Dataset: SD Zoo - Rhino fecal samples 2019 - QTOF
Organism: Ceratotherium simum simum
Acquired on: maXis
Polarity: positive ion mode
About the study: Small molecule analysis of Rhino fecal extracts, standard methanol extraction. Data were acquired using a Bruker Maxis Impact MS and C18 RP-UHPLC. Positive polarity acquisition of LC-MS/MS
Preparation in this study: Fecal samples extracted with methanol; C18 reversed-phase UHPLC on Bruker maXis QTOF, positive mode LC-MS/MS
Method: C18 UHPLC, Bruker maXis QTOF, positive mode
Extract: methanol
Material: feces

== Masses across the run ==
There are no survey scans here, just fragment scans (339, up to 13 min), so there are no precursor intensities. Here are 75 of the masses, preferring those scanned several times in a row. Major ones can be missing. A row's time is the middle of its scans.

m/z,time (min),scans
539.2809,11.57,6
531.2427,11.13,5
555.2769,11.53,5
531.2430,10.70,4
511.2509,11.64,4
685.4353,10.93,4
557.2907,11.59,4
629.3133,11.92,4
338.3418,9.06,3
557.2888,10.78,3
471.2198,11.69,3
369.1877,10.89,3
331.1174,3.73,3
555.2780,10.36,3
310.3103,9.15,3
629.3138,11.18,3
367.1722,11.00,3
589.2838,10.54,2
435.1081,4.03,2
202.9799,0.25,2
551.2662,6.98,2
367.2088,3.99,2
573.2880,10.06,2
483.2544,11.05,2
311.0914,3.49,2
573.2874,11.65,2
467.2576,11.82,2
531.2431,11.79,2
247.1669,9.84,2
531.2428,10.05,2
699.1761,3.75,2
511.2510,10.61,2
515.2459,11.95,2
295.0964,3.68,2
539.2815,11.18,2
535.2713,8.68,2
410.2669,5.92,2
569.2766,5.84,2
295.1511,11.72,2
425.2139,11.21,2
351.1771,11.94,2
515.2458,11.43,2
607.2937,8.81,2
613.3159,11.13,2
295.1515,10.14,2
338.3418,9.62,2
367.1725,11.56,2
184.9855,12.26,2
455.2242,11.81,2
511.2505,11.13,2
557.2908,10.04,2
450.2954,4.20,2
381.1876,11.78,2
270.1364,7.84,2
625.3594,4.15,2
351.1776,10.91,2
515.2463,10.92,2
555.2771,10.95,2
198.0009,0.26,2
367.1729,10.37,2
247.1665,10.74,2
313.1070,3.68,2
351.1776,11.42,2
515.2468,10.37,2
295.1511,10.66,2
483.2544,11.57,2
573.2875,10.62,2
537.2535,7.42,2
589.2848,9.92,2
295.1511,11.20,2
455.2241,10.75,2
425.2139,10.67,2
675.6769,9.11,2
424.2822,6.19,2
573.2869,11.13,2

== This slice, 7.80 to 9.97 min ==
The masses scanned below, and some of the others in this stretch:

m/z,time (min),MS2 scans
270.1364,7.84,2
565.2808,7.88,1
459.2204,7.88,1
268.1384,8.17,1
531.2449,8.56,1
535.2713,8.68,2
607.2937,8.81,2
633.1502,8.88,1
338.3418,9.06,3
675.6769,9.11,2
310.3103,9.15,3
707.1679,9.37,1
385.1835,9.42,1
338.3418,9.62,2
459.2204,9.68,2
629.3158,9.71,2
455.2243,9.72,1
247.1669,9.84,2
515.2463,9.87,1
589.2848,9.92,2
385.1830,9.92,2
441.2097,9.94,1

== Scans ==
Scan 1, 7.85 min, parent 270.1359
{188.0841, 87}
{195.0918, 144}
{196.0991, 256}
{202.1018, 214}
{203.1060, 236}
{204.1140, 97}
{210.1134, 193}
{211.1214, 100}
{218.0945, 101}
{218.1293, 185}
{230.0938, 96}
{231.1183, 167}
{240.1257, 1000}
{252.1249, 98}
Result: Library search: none. Formula: undetermined. Neutral losses: CH2O to 240.1257, C2H4O2 to 210.1134.

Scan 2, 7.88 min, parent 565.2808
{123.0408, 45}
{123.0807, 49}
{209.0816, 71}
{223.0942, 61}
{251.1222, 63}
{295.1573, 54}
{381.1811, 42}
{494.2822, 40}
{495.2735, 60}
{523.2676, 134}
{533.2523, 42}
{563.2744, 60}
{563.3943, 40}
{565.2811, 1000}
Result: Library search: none. Formula: undetermined. Neutral losses: CH4O to 533.2523, C2H2O to 523.2676.

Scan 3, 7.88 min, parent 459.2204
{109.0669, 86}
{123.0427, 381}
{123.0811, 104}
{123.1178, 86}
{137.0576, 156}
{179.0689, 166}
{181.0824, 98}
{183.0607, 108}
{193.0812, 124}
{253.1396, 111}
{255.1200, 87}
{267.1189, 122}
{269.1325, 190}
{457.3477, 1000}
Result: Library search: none. Formula: undetermined. Low-mass fragments fit 123.1178 C9H15+.

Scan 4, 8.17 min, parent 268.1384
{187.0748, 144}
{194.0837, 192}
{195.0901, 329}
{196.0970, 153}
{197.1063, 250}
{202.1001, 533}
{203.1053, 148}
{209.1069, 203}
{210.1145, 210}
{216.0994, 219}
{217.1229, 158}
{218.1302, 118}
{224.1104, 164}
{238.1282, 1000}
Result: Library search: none. Formula: undetermined. Neutral losses: CH2O to 238.1282.

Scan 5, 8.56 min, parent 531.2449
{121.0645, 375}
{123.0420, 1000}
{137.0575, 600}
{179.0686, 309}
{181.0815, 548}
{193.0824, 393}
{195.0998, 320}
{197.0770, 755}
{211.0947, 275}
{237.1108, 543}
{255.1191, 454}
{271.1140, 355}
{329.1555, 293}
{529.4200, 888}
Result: Best ion formula, uncertain: C25H39O12+. This scan alone may not settle the call. Much of the strong signal is not assigned to this ion.

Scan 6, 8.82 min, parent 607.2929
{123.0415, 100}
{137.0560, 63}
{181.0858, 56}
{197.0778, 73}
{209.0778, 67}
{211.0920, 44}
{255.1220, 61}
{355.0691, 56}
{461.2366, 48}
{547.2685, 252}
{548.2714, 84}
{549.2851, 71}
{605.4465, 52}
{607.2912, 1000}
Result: Best ion formula, uncertain: C36H39N4O5+. This scan alone may not settle the call. Estimated probability 0.72.
Peak assignments:
  355.0691 = C21H11N2O4+
  461.2366 = C30H29N4O+
  547.2685 = C34H35N4O3+
  549.2851 = C34H37N4O3+
  607.2912 = C36H39N4O5+ precursor

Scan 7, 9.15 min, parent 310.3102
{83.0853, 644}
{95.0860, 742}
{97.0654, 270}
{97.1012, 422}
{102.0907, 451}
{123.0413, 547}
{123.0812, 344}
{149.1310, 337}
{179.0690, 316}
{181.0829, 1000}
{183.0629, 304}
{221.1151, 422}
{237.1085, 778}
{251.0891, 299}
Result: Best ion formula, uncertain: C20H40NO+. This scan alone may not settle the call.

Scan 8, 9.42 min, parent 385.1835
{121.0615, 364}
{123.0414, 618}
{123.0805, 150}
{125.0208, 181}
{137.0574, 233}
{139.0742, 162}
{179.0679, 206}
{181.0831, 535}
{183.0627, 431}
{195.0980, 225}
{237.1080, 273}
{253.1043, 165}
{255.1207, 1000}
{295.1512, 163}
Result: Best ion formula, uncertain: C17H30NaO8+. Estimated probability 0.60.
Peak assignments:
  123.0805 = C8H11O+
  125.0208 = C4H6NaO3+
  253.1043 = C11H18NaO5+

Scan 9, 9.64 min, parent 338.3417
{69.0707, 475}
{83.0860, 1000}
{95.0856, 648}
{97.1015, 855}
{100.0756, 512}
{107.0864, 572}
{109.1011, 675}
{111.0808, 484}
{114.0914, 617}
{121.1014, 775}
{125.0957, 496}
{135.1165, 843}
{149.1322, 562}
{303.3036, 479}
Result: C22H44NO+; most likely C22H43NO as [M+H]+. No structure assigned. Estimated probability 0.96. Likely class: Fatty Acyls.
Peak assignments:
  69.0707 = C5H9+
  83.0860 = C6H11+
  95.0856 = C7H11+
  97.1015 = C7H13+
  100.0756 = C5H10NO+
  107.0864 = C8H11+
  109.1011 = C8H13+
  111.0808 = C7H11O+
  114.0914 = C6H12NO+
  121.1014 = C9H13+
  125.0957 = C8H13O+
  135.1165 = C10H15+
  149.1322 = C11H17+
  303.3036 = C22H39+

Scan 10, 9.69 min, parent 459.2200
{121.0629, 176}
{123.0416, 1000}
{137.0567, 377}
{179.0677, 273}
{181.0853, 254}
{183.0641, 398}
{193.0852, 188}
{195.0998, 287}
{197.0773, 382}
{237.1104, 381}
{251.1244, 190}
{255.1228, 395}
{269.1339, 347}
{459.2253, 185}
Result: Best ion formula, uncertain: C20H36NaO10+. This ion alone may not settle the call. Estimated probability 0.81.
Peak assignments:
  251.1244 = C12H20NaO4+
  459.2253 = C20H36NaO10+ precursor

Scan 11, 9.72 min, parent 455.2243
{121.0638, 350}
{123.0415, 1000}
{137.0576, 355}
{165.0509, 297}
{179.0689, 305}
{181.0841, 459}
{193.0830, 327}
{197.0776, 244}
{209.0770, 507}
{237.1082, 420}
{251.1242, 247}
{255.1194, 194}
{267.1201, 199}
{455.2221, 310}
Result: C21H36NaO9+; most likely C21H36O9 as [M+Na]+. No structure assigned. This scan alone may not settle the call. Estimated probability 0.75.
Peak assignments:
  251.1242 = C12H20NaO4+
  455.2221 = C21H36NaO9+ precursor

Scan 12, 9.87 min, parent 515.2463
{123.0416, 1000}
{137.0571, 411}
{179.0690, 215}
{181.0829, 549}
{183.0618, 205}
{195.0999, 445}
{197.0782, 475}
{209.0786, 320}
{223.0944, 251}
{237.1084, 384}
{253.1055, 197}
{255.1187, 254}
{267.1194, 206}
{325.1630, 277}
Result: Best ion formula, uncertain: C23H40NaO11+. This scan alone may not settle the call. Estimated probability 0.69.

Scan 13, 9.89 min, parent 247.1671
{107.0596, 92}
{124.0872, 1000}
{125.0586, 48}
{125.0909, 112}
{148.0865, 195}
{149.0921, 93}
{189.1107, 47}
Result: Best ion formula, uncertain: C12H19N6+. Estimated probability 0.74.
Peak assignments:
  107.0596 = C6H7N2+
  124.0872 = C6H10N3+
  148.0865 = C8H10N3+

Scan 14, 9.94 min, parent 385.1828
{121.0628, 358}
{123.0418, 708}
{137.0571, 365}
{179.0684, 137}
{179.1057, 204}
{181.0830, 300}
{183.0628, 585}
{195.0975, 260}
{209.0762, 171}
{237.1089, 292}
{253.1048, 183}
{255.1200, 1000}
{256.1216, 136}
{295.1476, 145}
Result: Best ion formula, uncertain: C17H30NaO8+. Estimated probability 0.60.
Peak assignments:
  253.1048 = C11H18NaO5+

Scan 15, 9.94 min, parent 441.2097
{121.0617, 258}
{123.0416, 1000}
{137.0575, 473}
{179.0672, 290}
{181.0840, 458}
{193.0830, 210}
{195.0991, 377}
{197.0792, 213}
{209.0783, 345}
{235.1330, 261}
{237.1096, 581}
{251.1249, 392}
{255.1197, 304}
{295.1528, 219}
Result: C20H34NaO9+; most likely C20H34O9 as [M+Na]+. No structure assigned. This scan alone may not settle the call. Estimated probability 0.79.
Peak assignments:
  251.1249 = C12H20NaO4+

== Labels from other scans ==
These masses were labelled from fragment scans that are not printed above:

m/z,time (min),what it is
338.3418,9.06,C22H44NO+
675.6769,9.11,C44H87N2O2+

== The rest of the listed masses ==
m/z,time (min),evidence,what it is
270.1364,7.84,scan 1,unassigned
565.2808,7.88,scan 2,unassigned
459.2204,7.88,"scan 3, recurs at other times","unassigned (perhaps background, or a peak's tail)"
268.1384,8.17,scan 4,unassigned
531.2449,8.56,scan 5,tentatively C25H39O12+ (the spectrum may be mixed)
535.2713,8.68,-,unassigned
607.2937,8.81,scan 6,tentatively C36H39N4O5+
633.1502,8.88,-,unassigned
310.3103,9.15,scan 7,tentatively C20H40NO+
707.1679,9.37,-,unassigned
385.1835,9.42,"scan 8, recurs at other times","tentatively C17H30NaO8+ (perhaps background, or a peak's tail)"
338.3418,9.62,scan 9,probably C22H43NO [M+H]+
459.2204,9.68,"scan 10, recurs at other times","tentatively C20H36NaO10+ (perhaps background, or a peak's tail)"
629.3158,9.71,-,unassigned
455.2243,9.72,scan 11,probably C21H36O9 [M+Na]+
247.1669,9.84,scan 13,tentatively C12H19N6+
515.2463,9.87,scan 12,tentatively C23H40NaO11+
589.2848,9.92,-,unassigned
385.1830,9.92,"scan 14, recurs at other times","tentatively C17H30NaO8+ (perhaps background, or a peak's tail)"
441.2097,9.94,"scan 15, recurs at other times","probably C20H34O9 [M+Na]+ (perhaps background, or a peak's tail)"